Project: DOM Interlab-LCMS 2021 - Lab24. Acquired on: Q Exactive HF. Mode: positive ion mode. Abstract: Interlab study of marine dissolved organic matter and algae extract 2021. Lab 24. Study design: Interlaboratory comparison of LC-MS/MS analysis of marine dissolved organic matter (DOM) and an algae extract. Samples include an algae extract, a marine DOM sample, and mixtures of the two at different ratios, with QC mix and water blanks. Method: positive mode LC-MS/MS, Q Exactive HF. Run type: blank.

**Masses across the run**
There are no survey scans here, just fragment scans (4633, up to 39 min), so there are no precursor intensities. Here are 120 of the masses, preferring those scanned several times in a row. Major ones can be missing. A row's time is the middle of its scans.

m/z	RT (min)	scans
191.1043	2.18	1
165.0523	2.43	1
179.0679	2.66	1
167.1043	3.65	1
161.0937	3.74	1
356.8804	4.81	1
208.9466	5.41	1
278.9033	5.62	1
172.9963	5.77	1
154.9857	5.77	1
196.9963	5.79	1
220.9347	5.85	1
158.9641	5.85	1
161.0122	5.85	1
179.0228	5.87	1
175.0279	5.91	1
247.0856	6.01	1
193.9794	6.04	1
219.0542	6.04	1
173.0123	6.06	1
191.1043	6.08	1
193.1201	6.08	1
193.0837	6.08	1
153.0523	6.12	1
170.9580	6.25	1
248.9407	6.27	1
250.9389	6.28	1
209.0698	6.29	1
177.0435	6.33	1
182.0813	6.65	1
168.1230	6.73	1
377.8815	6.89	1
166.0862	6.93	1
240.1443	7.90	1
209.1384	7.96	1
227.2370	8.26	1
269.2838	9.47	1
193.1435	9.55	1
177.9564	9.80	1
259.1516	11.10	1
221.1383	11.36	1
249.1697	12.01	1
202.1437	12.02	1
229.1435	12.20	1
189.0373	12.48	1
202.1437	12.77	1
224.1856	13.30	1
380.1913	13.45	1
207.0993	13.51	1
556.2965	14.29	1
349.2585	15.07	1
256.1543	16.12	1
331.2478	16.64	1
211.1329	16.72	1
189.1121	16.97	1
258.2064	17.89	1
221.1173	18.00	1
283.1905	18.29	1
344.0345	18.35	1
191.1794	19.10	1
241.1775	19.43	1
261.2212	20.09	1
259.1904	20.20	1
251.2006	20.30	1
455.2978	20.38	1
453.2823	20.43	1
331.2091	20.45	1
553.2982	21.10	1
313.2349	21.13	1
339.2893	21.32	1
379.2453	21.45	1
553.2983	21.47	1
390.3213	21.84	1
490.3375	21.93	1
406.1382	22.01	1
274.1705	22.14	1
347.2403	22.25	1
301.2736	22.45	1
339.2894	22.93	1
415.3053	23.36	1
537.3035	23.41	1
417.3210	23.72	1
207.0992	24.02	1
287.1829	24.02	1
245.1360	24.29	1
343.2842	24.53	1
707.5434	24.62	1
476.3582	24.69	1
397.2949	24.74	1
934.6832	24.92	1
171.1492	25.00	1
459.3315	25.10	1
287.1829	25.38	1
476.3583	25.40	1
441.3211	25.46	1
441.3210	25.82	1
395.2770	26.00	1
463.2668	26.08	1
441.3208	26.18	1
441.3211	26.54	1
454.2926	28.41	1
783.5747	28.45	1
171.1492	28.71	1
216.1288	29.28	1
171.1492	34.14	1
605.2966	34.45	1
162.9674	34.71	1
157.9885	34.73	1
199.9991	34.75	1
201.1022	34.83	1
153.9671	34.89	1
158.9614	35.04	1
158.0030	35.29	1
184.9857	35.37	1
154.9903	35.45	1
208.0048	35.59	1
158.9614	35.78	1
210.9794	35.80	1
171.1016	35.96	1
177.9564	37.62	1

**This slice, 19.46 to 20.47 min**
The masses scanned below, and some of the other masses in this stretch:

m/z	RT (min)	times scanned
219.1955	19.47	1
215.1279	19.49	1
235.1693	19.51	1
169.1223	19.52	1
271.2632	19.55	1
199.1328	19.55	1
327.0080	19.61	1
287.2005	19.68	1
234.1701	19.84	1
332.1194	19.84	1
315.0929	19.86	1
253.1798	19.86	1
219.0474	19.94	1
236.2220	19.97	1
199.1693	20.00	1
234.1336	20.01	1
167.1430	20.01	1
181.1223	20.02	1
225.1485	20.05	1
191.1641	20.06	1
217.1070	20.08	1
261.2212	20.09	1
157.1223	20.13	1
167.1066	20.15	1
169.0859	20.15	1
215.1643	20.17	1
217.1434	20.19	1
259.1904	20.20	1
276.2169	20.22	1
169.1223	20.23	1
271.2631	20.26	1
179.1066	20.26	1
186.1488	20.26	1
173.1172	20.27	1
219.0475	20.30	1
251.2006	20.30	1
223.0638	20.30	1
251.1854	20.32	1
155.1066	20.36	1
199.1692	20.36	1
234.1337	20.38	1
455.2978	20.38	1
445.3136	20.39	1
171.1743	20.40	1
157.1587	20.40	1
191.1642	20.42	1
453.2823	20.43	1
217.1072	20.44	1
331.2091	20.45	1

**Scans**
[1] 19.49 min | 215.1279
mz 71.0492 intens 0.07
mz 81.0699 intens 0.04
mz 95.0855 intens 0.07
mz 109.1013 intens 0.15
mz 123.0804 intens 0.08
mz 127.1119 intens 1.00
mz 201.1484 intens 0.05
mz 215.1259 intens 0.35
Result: C11H19O4+; most likely C11H18O4 as [M+H]+. No structure assigned.
Annotated peaks:
m/z 71.0492 C4H7O+
m/z 81.0699 C6H9+
m/z 95.0855 C7H11+
m/z 109.1013 C8H13+
m/z 123.0804 C8H11O+ (loss of C3H8O3)
m/z 127.1119 C8H15O+ (loss of C3H4O3)
m/z 215.1259 precursor

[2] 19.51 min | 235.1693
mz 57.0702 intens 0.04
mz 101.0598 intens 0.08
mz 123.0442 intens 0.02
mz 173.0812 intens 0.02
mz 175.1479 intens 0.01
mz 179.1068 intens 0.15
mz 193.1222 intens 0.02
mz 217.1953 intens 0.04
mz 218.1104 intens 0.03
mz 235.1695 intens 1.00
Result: C15H23O2+; most likely C15H22O2 as [M+H]+. No structure assigned.
Candidates for C15H22O2 [M+H]+, with the chance of each:
3,5-Ditert-butyl-4-hydroxybenzaldehyde, CC(C)(C)c1cc(C=O)cc(C(C)(C)C)c1O, p=0.37
3,5-Di-tert-butylsalicylaldehyde, CC(C)(C)c1cc(C=O)c(O)c(C(C)(C)C)c1, p=0.07
something else, p=0.56
Annotated peaks:
m/z 57.0702 C4H9+
m/z 101.0598 C5H9O2+
m/z 123.0442 C7H7O2+
m/z 175.1479 C13H19+ (loss of C2H4O2)
m/z 179.1068 C11H15O2+ (loss of C4H8)
m/z 193.1222 C12H17O2+ (loss of C3H6)
m/z 235.1695 precursor

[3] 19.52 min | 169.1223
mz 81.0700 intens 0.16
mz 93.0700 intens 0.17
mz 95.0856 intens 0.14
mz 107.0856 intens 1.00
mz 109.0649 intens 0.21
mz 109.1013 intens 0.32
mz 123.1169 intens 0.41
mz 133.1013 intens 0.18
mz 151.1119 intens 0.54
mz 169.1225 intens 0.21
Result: Ion formula C10H17O2+; adduct and structure open.
Annotated peaks:
m/z 81.0700 C6H9+ (loss of C4H8O2)
m/z 93.0700 C7H9+ (loss of C3H8O2)
m/z 95.0856 C7H11+ (loss of C3H6O2)
m/z 107.0856 C8H11+ (loss of C2H6O2)
m/z 109.0649 C7H9O+ (loss of C3H8O)
m/z 109.1013 C8H13+ (loss of C2H4O2)
m/z 123.1169 C9H15+ (loss of CH2O2)
m/z 133.1013 C10H13+ (loss of 2 H2O)
m/z 151.1119 C10H15O+ (loss of H2O)
m/z 169.1225 precursor

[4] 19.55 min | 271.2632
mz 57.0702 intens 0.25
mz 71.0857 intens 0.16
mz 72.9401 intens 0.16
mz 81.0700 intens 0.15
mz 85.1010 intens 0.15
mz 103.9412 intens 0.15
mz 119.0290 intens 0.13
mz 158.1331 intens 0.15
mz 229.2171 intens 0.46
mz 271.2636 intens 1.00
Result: C17H35O2+; most likely C17H34O2 as [M+H]+. No structure assigned.
Candidates for C17H34O2 [M+H]+, with the chance of each:
Isopropyl myristate, CCCCCCCCCCCCCC(=O)OC(C)C, p=0.49
Propyl tetradecanoate, CCCCCCCCCCCCCC(=O)OCCC, p=0.05
9,14-dimethylpentadecanoic acid, CC(C)CCCCC(C)CCCCCCCC(=O)O, p=0.03
something else, p=0.43
Annotated peaks:
m/z 57.0702 C4H9+
m/z 71.0857 C5H11+
m/z 81.0700 C6H9+
m/z 85.1010 C6H13+
m/z 229.2171 C14H29O2+ (loss of C3H6)
m/z 271.2636 precursor

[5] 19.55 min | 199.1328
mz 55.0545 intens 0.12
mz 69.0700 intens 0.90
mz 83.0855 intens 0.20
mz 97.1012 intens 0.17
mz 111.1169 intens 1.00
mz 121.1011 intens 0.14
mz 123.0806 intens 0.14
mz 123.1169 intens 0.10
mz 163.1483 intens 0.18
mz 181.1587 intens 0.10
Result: Ion formula C11H19O3+; adduct and structure open.
Annotated peaks:
m/z 55.0545 C4H7+
m/z 69.0700 C5H9+
m/z 83.0855 C6H11+
m/z 97.1012 C7H13+
m/z 111.1169 C8H15+ (loss of C3H4O3)
m/z 121.1011 C9H13+ (loss of C2H6O3)
m/z 123.0806 C8H11O+ (loss of C3H8O2)
m/z 123.1169 C9H15+ (loss of C2H4O3)

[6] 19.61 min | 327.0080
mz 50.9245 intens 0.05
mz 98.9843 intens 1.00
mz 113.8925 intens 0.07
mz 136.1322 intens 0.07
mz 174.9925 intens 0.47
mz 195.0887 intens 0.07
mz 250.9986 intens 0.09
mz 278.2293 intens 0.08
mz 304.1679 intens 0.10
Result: Tentatively Tris(1-chloro-2-propyl)phosphate, CC(CCl)OP(=O)(OC(C)CCl)OC(C)CCl or a related isomer (C9H18Cl3O4P, [M+H]+). A better scan would help confirm this.
Candidates for C9H18Cl3O4P [M+H]+, with the chance of each:
Tris(1-chloro-2-propyl)phosphate, CC(CCl)OP(=O)(OC(C)CCl)OC(C)CCl, p=0.20
Tris(2-chloropropyl) phosphate, CC(Cl)COP(=O)(OCC(C)Cl)OCC(C)Cl, p=0.05
something else, p=0.75

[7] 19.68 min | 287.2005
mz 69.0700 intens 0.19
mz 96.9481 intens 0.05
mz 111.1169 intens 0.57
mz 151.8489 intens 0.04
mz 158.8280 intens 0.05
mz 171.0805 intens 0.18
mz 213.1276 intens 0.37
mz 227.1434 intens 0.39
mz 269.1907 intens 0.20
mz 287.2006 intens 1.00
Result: C19H27O2+; most likely C19H26O2 as [M+H]+. No structure assigned.
Annotated peaks:
m/z 69.0700 C5H9+
m/z 111.1169 C8H15+
m/z 171.0805 C12H11O+
m/z 213.1276 C15H17O+ (loss of C4H10O)
m/z 227.1434 C16H19O+ (loss of C3H8O)
m/z 269.1907 C19H25O+ (loss of H2O)
m/z 287.2006 precursor

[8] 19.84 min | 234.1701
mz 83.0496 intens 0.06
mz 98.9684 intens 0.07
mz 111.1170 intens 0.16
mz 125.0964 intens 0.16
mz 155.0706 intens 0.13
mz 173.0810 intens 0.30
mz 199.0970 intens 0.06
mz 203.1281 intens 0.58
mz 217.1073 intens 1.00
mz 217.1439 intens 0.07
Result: Ion formula C11H24NO4+; adduct and structure open. A better scan would help confirm this. Some main peaks are unassigned, so the spectrum may be mixed.

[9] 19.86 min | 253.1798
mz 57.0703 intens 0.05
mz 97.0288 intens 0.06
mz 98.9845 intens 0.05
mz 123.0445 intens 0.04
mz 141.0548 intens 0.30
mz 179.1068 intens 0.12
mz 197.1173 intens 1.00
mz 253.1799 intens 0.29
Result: C15H25O3+; most likely C15H24O3 as [M+H]+. No structure assigned.
Candidates for C15H24O3 [M+H]+, with the chance of each:
5,7-ditert-butyl-8-oxabicyclo[3.2.1]octane-3,6-dione, CC(C)(C)C1C(=O)C2(C(C)(C)C)CC(=O)CC1O2, p=0.09
CC(C)(C)CC(=O)C=CC=CC(=O)OC(C)(C)C (in silico), p=0.04
something else, p=0.87
Annotated peaks:
m/z 57.0703 C4H9+
m/z 97.0288 C5H5O2+
m/z 123.0445 C7H7O2+
m/z 141.0548 C7H9O3+
m/z 179.1068 C11H15O2+ (loss of C4H10O)
m/z 197.1173 C11H17O3+ (loss of C4H8)
m/z 253.1799 precursor

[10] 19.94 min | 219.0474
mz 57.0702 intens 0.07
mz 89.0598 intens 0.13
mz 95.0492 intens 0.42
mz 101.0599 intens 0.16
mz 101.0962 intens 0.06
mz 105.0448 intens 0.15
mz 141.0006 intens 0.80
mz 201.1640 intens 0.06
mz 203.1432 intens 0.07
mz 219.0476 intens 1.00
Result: Ion formula C12H11O2S+; adduct and structure open.
Annotated peaks:
m/z 95.0492 C6H7O+
m/z 141.0006 C6H5O2S+ (loss of C6H6)
m/z 219.0476 precursor

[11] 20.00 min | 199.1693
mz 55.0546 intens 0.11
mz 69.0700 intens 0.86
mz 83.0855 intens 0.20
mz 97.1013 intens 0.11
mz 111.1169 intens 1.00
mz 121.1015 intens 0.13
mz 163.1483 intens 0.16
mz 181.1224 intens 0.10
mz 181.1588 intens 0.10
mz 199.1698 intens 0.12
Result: C12H23O2+; most likely C12H22O2 as [M+H]+. No structure assigned.
Annotated peaks:
m/z 55.0546 C4H7+
m/z 69.0700 C5H9+
m/z 83.0855 C6H11+
m/z 97.1013 C7H13+
m/z 111.1169 C8H15+ (loss of C4H8O2)
m/z 121.1015 C9H13+
m/z 163.1483 C12H19+ (loss of 2 H2O)
m/z 181.1588 C12H21O+ (loss of H2O)
m/z 199.1698 precursor

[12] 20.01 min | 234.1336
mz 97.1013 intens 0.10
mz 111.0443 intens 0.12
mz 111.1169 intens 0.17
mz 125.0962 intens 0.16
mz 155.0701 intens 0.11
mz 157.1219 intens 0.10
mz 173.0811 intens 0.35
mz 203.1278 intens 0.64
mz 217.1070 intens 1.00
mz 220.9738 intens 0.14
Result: C10H20NO5+; most likely C10H16O5 as [M+NH4]+. No structure assigned.
Candidates for C10H16O5 [M+NH4]+, with the chance of each:
Lactone G (AA-DEG), O=C1CCCCC(=O)OCCOCCO1, p=0.19
CC1OC2OC3C(C)OC(C)OC3C2O1, p=0.05
1,2,3-trioxacyclotridecane-4,13-dione, O=C1CCCCCCCCC(=O)OOO1, p=0.04
CC1OC2OC(C)C3OC(C)OC3C2O1, p=0.04
something else, p=0.68
Annotated peaks:
m/z 97.1013 C7H13+
m/z 111.0443 C6H7O2+
m/z 111.1169 C8H15+
m/z 125.0962 C8H13O+
m/z 155.0701 C8H11O3+
m/z 157.1219 C9H17O2+ (loss of CH3NO3)
m/z 173.0811 C8H13O4+ (loss of C2H7NO)
m/z 217.1070 C10H17O5+ (loss of NH3)

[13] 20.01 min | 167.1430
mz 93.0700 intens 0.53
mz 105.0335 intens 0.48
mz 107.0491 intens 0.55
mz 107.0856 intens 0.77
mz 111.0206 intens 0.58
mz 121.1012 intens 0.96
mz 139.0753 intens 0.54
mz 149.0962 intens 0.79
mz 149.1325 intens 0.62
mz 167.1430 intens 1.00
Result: Ion formula C11H19O+; adduct and structure open.
Annotated peaks:
m/z 93.0700 C7H9+ (loss of C4H10O)
m/z 107.0856 C8H11+ (loss of C3H8O)
m/z 121.1012 C9H13+ (loss of C2H6O)
m/z 149.1325 C11H17+ (loss of H2O)
m/z 167.1430 precursor

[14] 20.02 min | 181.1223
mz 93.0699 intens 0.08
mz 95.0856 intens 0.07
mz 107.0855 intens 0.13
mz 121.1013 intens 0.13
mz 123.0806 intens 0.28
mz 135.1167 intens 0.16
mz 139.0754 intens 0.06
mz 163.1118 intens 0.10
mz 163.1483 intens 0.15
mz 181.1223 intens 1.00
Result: Ion formula C11H17O2+; adduct and structure open.
Candidates for C11H16O2 [M+H]+, with the chance of each:
Dihydroactinidiolide, CC1(C)CCCC2(C)OC(=O)C=C12, p=0.09
CC1=C(C)C2(C)CC(=O)OC2(C)C1, p=0.04
something else, p=0.87
Annotated peaks:
m/z 93.0699 C7H9+ (loss of C4H8O2)
m/z 95.0856 C7H11+ (loss of C4H6O2)
m/z 107.0855 C8H11+ (loss of C3H6O2)
m/z 121.1013 C9H13+ (loss of C2H4O2)
m/z 123.0806 C8H11O+ (loss of C3H6O)
m/z 135.1167 C10H15+ (loss of CH2O2)
m/z 139.0754 C8H11O2+ (loss of C3H6)
m/z 163.1118 C11H15O+ (loss of H2O)
m/z 181.1223 precursor

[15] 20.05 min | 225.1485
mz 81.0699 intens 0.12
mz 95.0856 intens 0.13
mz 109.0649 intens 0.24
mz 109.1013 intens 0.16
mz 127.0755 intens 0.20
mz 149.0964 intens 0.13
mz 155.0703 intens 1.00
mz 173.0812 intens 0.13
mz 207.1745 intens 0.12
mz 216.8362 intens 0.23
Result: Ion formula C13H21O3+; adduct and structure open.
Annotated peaks:
m/z 81.0699 C6H9+
m/z 95.0856 C7H11+
m/z 109.0649 C7H9O+
m/z 109.1013 C8H13+
m/z 127.0755 C7H11O2+ (loss of C6H10O)
m/z 149.0964 C10H13O+ (loss of C3H8O2)
m/z 155.0703 C8H11O3+ (loss of C5H10)

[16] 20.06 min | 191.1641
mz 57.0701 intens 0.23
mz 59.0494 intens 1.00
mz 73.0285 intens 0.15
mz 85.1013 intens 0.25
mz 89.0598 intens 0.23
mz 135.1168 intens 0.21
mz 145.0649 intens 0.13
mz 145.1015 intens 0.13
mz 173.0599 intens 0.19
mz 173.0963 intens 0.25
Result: C10H23O3+; most likely C10H22O3 as [M+H]+. No structure assigned.
Annotated peaks:
m/z 57.0701 C4H9+
m/z 59.0494 C3H7O+
m/z 73.0285 C3H5O2+
m/z 85.1013 C6H13+
m/z 89.0598 C4H9O2+

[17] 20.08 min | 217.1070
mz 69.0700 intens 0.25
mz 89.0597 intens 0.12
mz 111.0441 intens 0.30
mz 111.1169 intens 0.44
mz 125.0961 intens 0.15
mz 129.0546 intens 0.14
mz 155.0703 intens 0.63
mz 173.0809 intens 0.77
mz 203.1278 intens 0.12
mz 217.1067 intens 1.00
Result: Ion formula probably C10H17O5+.
Annotated peaks:
m/z 69.0700 C5H9+
m/z 89.0597 C4H9O2+
m/z 111.0441 C6H7O2+
m/z 111.1169 C8H15+
m/z 125.0961 C8H13O+ (loss of C2H4O4)
m/z 129.0546 C6H9O3+ (loss of C4H8O2)
m/z 155.0703 C8H11O3+ (loss of C2H6O2)
m/z 173.0809 C8H13O4+ (loss of C2H4O)
m/z 217.1067 precursor

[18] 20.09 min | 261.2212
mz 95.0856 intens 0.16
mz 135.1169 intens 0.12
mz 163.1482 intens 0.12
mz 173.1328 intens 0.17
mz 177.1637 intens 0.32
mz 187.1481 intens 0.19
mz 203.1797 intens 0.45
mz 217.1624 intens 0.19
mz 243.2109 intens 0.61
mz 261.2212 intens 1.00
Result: Ion formula C18H29O+; adduct and structure open.
Annotated peaks:
m/z 95.0856 C7H11+
m/z 135.1169 C10H15+
m/z 163.1482 C12H19+ (loss of C6H10O)
m/z 173.1328 C13H17+ (loss of C5H12O)
m/z 177.1637 C13H21+ (loss of C5H8O)
m/z 187.1481 C14H19+ (loss of C4H10O)
m/z 203.1797 C15H23+ (loss of C3H6O)
m/z 243.2109 C18H27+ (loss of H2O)
m/z 261.2212 precursor

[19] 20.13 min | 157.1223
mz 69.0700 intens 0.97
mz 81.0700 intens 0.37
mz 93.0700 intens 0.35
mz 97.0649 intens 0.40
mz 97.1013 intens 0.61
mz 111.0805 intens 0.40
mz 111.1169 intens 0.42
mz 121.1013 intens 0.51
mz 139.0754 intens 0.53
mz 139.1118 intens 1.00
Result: C9H17O2+; most likely C9H16O2 as [M+H]+. No structure assigned.
Candidates for C9H16O2 [M+H]+, with the chance of each:
Delta-nonalactone, CCCCC1CCCC(=O)O1, p=0.10
Allyl hexanoate, C=CCOC(=O)CCCCC, p=0.08
Hept-trans-2-en-1-yl acetate, CCCCC=CCOC(C)=O, p=0.06
8-ethyloxocan-2-one, CCC1CCCCCC(=O)O1, p=0.06
-Nonanolactone, CCCCCC1CCC(=O)O1, p=0.05
something else, p=0.65
Annotated peaks:
m/z 69.0700 C5H9+ (loss of C4H8O2)
m/z 81.0700 C6H9+ (loss of C3H8O2)
m/z 93.0700 C7H9+
m/z 97.0649 C6H9O+ (loss of C3H8O)
m/z 97.1013 C7H13+ (loss of C2H4O2)
m/z 111.0805 C7H11O+ (loss of C2H6O)
m/z 111.1169 C8H15+ (loss of CH2O2)
m/z 121.1013 C9H13+ (loss of 2 H2O)
m/z 139.1118 C9H15O+ (loss of H2O)

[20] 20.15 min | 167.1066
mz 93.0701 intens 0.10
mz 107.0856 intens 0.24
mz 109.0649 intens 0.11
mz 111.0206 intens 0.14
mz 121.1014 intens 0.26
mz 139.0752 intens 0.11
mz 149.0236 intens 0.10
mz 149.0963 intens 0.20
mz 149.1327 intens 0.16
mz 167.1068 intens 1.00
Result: Ion formula C10H15O2+; adduct and structure open. Possibly formed in the source.
Annotated peaks:
m/z 93.0701 C7H9+ (loss of C3H6O2)
m/z 107.0856 C8H11+ (loss of C2H4O2)
m/z 109.0649 C7H9O+ (loss of C3H6O)
m/z 121.1014 C9H13+ (loss of CH2O2)
m/z 139.0752 C8H11O2+ (loss of C2H4)
m/z 149.0963 C10H13O+ (loss of H2O)
m/z 167.1068 precursor

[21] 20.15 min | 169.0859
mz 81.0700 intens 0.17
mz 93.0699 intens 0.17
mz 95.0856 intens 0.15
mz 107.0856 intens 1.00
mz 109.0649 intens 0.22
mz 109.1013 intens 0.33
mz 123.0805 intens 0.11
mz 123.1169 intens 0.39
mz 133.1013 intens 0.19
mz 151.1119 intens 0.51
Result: C9H13O3+; most likely C9H12O3 as [M+H]+. No structure assigned.
Annotated peaks:
m/z 81.0700 C6H9+ (loss of C3H4O3)
m/z 93.0699 C7H9+ (loss of C2H4O3)
m/z 95.0856 C7H11+ (loss of C2H2O3)
m/z 107.0856 C8H11+ (loss of CH2O3)
m/z 109.0649 C7H9O+ (loss of C2H4O2)
m/z 123.0805 C8H11O+ (loss of CH2O2)

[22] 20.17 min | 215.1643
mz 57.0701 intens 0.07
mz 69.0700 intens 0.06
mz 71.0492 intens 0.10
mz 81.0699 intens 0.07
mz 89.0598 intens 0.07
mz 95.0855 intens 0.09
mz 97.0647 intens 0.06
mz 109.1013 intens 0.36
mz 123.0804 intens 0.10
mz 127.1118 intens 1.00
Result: C12H23O3+; most likely C12H22O3 as [M+H]+. No structure assigned.
Annotated peaks:
m/z 57.0701 C4H9+
m/z 69.0700 C5H9+
m/z 71.0492 C4H7O+
m/z 81.0699 C6H9+
m/z 95.0855 C7H11+
m/z 97.0647 C6H9O+
m/z 109.1013 C8H13+
m/z 127.1118 C8H15O+ (loss of C4H8O2)

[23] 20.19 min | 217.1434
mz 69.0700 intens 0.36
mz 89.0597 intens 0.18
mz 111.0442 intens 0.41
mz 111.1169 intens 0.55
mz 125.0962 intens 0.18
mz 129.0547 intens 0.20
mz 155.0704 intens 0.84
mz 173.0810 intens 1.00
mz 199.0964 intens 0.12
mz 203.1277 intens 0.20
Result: C11H21O4+; most likely C11H20O4 as [M+H]+. No structure assigned.
Annotated peaks:
m/z 69.0700 C5H9+
m/z 89.0597 C4H9O2+
m/z 111.0442 C6H7O2+
m/z 111.1169 C8H15+
m/z 125.0962 C8H13O+ (loss of C3H8O3)
m/z 129.0547 C6H9O3+ (loss of C5H12O)
m/z 155.0704 C8H11O3+
m/z 173.0810 C8H13O4+ (loss of C3H8)
m/z 203.1277 C10H19O4+ (loss of CH2)

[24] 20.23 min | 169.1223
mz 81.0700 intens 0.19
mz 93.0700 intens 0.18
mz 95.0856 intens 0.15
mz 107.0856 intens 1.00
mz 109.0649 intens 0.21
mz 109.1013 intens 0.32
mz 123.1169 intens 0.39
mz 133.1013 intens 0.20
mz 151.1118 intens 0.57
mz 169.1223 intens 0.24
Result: Ion formula C10H17O2+; adduct and structure open.
Annotated peaks:
m/z 81.0700 C6H9+ (loss of C4H8O2)
m/z 93.0700 C7H9+ (loss of C3H8O2)
m/z 95.0856 C7H11+ (loss of C3H6O2)
m/z 107.0856 C8H11+ (loss of C2H6O2)
m/z 109.0649 C7H9O+ (loss of C3H8O)
m/z 109.1013 C8H13+ (loss of C2H4O2)
m/z 123.1169 C9H15+ (loss of CH2O2)
m/z 133.1013 C10H13+ (loss of 2 H2O)
m/z 151.1118 C10H15O+ (loss of H2O)
m/z 169.1223 precursor

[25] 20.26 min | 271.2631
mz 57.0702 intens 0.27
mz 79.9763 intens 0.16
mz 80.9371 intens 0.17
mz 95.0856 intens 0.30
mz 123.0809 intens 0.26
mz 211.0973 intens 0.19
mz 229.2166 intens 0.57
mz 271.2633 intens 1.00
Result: C17H35O2+; most likely C17H34O2 as [M+H]+. No structure assigned.
Candidates for C17H34O2 [M+H]+, with the chance of each:
Isopropyl myristate, CCCCCCCCCCCCCC(=O)OC(C)C, p=0.49
Propyl tetradecanoate, CCCCCCCCCCCCCC(=O)OCCC, p=0.05
something else, p=0.46
Annotated peaks:
m/z 57.0702 C4H9+
m/z 95.0856 C7H11+
m/z 229.2166 C14H29O2+ (loss of C3H6)
m/z 271.2633 precursor

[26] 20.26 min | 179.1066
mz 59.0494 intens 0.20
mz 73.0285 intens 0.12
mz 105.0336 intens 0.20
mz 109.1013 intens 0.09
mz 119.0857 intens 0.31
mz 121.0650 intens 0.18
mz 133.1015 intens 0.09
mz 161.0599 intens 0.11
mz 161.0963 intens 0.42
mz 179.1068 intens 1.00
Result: Ion formula C11H15O2+; adduct and structure open.
Annotated peaks:
m/z 59.0494 C3H7O+
m/z 73.0285 C3H5O2+
m/z 105.0336 C7H5O+ (loss of C4H10O)
m/z 109.1013 C8H13+ (loss of C3H2O2)
m/z 119.0857 C9H11+ (loss of C2H4O2)
m/z 121.0650 C8H9O+ (loss of C3H6O)
m/z 133.1015 C10H13+ (loss of CH2O2)
m/z 161.0963 C11H13O+ (loss of H2O)
m/z 179.1068 precursor

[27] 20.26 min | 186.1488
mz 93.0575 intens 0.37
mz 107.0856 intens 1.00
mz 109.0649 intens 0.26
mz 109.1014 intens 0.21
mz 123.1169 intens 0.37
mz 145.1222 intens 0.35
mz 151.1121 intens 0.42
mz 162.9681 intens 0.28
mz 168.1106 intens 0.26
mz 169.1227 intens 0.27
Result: Ion formula C10H20NO2+; adduct and structure open.
Annotated peaks:
m/z 107.0856 C8H11+
m/z 109.0649 C7H9O+
m/z 109.1014 C8H13+ (loss of C2H7NO2)
m/z 123.1169 C9H15+ (loss of CH5NO2)
m/z 145.1222 C8H17O2+ (loss of C2H3N)
m/z 151.1121 C10H15O+ (loss of H2O + NH3)
m/z 169.1227 C10H17O2+ (loss of NH3)

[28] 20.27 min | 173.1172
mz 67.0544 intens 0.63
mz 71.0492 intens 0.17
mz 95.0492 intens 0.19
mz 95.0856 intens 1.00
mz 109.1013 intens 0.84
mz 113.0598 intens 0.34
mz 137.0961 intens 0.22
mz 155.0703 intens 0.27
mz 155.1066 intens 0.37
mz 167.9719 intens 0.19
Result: C9H17O3+; most likely C9H16O3 as [M+H]+. No structure assigned.
Annotated peaks:
m/z 67.0544 C5H7+
m/z 71.0492 C4H7O+
m/z 95.0492 C6H7O+
m/z 95.0856 C7H11+ (loss of C2H6O3)
m/z 109.1013 C8H13+ (loss of CH2O2 + H2O)
m/z 113.0598 C6H9O2+ (loss of C3H8O)
m/z 137.0961 C9H13O+ (loss of 2 H2O)
m/z 155.1066 C9H15O2+ (loss of H2O)

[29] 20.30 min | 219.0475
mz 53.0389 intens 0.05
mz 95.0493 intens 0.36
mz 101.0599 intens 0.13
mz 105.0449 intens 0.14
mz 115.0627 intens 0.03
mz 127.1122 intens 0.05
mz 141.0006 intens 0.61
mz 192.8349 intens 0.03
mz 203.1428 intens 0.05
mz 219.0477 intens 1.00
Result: Ion formula C12H11O2S+; adduct and structure open.
Annotated peaks:
m/z 53.0389 C4H5+
m/z 95.0493 C6H7O+
m/z 141.0006 C6H5O2S+ (loss of C6H6)
m/z 219.0477 precursor

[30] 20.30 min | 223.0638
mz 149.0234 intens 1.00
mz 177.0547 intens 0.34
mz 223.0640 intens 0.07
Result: Likely calcium adduct ion: CaC10H15O3+.

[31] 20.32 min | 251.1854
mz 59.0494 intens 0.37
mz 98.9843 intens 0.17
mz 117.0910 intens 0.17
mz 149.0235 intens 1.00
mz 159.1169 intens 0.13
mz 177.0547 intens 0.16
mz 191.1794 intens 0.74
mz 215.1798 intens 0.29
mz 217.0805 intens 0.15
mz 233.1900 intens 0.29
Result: Ion formula probably C12H27O5+. The call may need more than this one scan. Some main peaks are unassigned, so the spectrum may be mixed.

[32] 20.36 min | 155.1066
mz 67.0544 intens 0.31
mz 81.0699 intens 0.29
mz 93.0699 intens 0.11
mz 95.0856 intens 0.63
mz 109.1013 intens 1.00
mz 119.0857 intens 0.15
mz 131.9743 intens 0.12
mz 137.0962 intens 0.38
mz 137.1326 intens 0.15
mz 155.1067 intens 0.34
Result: C9H15O2+; most likely C9H14O2 as [M+H]+. No structure assigned.
Candidates for C9H14O2 [M+H]+, with the chance of each:
5-pent-1-enyloxolan-2-one, CCCC=CC1CCC(=O)O1, p=0.18
something else, p=0.82
Annotated peaks:
m/z 67.0544 C5H7+ (loss of C4H8O2)
m/z 81.0699 C6H9+ (loss of C3H6O2)
m/z 93.0699 C7H9+ (loss of C2H6O2)
m/z 95.0856 C7H11+ (loss of C2H4O2)
m/z 109.1013 C8H13+ (loss of CH2O2)
m/z 119.0857 C9H11+ (loss of 2 H2O)
m/z 137.0962 C9H13O+ (loss of H2O)
m/z 155.1067 precursor

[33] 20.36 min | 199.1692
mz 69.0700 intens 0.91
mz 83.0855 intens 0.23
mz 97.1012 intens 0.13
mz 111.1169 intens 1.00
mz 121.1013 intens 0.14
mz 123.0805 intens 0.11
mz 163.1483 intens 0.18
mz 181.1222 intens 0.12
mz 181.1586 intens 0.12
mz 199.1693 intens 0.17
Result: C12H23O2+; most likely C12H22O2 as [M+H]+. No structure assigned.
Annotated peaks:
m/z 69.0700 C5H9+
m/z 83.0855 C6H11+
m/z 97.1012 C7H13+
m/z 111.1169 C8H15+ (loss of C4H8O2)
m/z 121.1013 C9H13+
m/z 163.1483 C12H19+ (loss of 2 H2O)
m/z 181.1586 C12H21O+ (loss of H2O)
m/z 199.1693 precursor

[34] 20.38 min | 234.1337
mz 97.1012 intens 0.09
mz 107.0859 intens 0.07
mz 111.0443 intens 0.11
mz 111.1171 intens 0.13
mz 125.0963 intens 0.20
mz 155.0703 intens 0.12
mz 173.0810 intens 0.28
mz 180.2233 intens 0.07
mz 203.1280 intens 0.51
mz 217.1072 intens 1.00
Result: C10H20NO5+; most likely C10H16O5 as [M+NH4]+. No structure assigned.
Candidates for C10H16O5 [M+NH4]+, with the chance of each:
Lactone G (AA-DEG), O=C1CCCCC(=O)OCCOCCO1, p=0.19
CC1OC2OC3C(C)OC(C)OC3C2O1, p=0.05
1,2,3-trioxacyclotridecane-4,13-dione, O=C1CCCCCCCCC(=O)OOO1, p=0.04
CC1OC2OC(C)C3OC(C)OC3C2O1, p=0.04
something else, p=0.68
Annotated peaks:
m/z 97.1012 C7H13+
m/z 107.0859 C8H11+
m/z 111.0443 C6H7O2+
m/z 111.1171 C8H15+
m/z 125.0963 C8H13O+
m/z 155.0703 C8H11O3+
m/z 173.0810 C8H13O4+ (loss of C2H7NO)
m/z 217.1072 C10H17O5+ (loss of NH3)

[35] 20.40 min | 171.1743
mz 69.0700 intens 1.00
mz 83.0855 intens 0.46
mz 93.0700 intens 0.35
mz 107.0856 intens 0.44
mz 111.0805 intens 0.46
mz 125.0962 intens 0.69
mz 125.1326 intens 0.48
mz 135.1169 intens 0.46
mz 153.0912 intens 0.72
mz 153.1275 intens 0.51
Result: C11H23O+; most likely C11H22O as [M+H]+. No structure assigned.

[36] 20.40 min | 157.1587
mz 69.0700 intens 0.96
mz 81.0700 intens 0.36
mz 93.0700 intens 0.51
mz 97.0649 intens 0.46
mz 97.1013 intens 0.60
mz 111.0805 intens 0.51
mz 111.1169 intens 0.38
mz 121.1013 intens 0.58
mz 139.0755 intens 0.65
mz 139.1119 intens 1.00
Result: C10H21O+; most likely C10H20O as [M+H]+. No structure assigned.

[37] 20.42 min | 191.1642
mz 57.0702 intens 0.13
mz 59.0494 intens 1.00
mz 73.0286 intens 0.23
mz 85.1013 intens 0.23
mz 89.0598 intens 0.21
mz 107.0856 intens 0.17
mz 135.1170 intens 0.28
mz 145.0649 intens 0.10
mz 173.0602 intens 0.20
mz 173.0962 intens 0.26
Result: C10H23O3+; most likely C10H22O3 as [M+H]+. No structure assigned.
Annotated peaks:
m/z 57.0702 C4H9+
m/z 59.0494 C3H7O+
m/z 73.0286 C3H5O2+
m/z 85.1013 C6H13+
m/z 89.0598 C4H9O2+
m/z 107.0856 C8H11+

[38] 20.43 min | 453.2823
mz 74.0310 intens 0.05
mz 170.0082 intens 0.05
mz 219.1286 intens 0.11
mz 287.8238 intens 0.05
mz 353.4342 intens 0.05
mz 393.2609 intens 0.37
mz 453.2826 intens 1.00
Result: Ion formula probably C23H42NaO7+.
Annotated peaks:
m/z 393.2609 C21H38NaO5+ (loss of C2H4O2)
m/z 453.2826 precursor

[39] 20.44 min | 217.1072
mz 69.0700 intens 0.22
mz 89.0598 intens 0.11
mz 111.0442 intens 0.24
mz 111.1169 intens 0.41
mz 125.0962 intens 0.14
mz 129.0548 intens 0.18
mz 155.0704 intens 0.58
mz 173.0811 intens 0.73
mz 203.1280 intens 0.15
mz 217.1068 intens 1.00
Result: Ion formula probably C10H17O5+.
Annotated peaks:
m/z 69.0700 C5H9+
m/z 89.0598 C4H9O2+
m/z 111.0442 C6H7O2+
m/z 111.1169 C8H15+
m/z 125.0962 C8H13O+ (loss of C2H4O4)
m/z 129.0548 C6H9O3+ (loss of C4H8O2)
m/z 155.0704 C8H11O3+ (loss of C2H6O2)
m/z 173.0811 C8H13O4+ (loss of C2H4O)
m/z 217.1068 precursor

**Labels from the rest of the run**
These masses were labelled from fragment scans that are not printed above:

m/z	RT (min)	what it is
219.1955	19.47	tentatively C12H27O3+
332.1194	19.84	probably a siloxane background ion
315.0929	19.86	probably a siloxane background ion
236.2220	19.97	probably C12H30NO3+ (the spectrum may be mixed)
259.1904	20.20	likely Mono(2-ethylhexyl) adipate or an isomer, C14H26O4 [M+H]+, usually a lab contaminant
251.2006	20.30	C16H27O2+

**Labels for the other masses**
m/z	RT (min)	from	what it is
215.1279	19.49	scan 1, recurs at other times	probably C11H18O4 [M+H]+ (perhaps background, or a peak's tail)
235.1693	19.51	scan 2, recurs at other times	probably C15H22O2 [M+H]+ (perhaps background, or a peak's tail)
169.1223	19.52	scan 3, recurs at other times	C10H17O2+ (perhaps background, or a peak's tail)
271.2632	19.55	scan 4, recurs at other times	probably C17H34O2 [M+H]+ (perhaps background, or a peak's tail)
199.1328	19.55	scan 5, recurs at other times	C11H19O3+ (perhaps background, or a peak's tail)
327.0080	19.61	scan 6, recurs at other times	tentatively Tris(1-chloro-2-propyl)phosphate or an isomer, C9H18Cl3O4P [M+H]+, usually a lab contaminant (perhaps background, or a peak's tail)
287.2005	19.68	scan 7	probably C19H26O2 [M+H]+
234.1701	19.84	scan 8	probably C11H24NO4+ (the spectrum may be mixed)
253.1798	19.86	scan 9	probably C15H24O3 [M+H]+
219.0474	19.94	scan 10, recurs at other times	C12H11O2S+ (perhaps background, or a peak's tail)
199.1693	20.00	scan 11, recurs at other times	probably C12H22O2 [M+H]+ (perhaps background, or a peak's tail)
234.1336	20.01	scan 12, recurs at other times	probably C10H16O5 [M+NH4]+ (perhaps background, or a peak's tail)
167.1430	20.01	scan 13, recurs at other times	C11H19O+ (perhaps background, or a peak's tail)
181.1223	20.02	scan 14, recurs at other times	C11H17O2+ (perhaps background, or a peak's tail)
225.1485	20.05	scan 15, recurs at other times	C13H21O3+ (perhaps background, or a peak's tail)
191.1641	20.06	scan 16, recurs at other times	probably C10H22O3 [M+H]+ (perhaps background, or a peak's tail)
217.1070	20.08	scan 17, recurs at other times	tentatively C10H17O5+ (perhaps background, or a peak's tail)
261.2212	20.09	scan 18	C18H29O+
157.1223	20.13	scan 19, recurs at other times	probably C9H16O2 [M+H]+ (perhaps background, or a peak's tail)
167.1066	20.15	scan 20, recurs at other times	C10H15O2+ (perhaps background, or a peak's tail)
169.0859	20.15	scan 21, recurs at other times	probably C9H12O3 [M+H]+ (perhaps background, or a peak's tail)
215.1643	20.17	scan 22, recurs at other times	probably C12H22O3 [M+H]+ (perhaps background, or a peak's tail)
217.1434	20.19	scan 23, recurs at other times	probably C11H20O4 [M+H]+ (perhaps background, or a peak's tail)
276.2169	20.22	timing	probably [M+NH4]+ of the molecule that gives 259.1904 (likely Mono(2-ethylhexyl) adipate or an isomer), usually a lab contaminant
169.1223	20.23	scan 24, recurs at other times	C10H17O2+ (perhaps background, or a peak's tail)
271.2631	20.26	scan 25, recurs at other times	probably C17H34O2 [M+H]+ (perhaps background, or a peak's tail)
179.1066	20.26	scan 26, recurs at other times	C11H15O2+ (perhaps background, or a peak's tail)
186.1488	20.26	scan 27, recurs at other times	C10H20NO2+ (perhaps background, or a peak's tail)
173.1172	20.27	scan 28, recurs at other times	probably C9H16O3 [M+H]+ (perhaps background, or a peak's tail)
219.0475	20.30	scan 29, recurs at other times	C12H11O2S+ (perhaps background, or a peak's tail)
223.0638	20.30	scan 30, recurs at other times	probably a calcium adduct ion (perhaps background, or a peak's tail)
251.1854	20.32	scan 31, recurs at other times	tentatively C12H27O5+ (the spectrum may be mixed) (perhaps background, or a peak's tail)
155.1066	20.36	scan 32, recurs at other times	probably C9H14O2 [M+H]+ (perhaps background, or a peak's tail)
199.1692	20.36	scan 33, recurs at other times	probably C12H22O2 [M+H]+ (perhaps background, or a peak's tail)
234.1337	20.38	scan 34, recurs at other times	probably C10H16O5 [M+NH4]+ (perhaps background, or a peak's tail)
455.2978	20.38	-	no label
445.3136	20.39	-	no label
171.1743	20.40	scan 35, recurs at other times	probably C11H22O [M+H]+ (perhaps background, or a peak's tail)
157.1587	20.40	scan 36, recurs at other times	probably C10H20O [M+H]+ (perhaps background, or a peak's tail)
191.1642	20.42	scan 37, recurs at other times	probably C10H22O3 [M+H]+ (perhaps background, or a peak's tail)
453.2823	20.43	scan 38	tentatively C23H42NaO7+
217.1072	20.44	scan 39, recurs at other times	tentatively C10H17O5+ (perhaps background, or a peak's tail)
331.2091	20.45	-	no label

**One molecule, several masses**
- At 20.20 min, 2 masses probably come from one molecule, likely Mono(2-ethylhexyl) adipate or an isomer (C14H26O4), usually a lab contaminant: 259.1904 [M+H]+ and 276.2169 [M+NH4]+.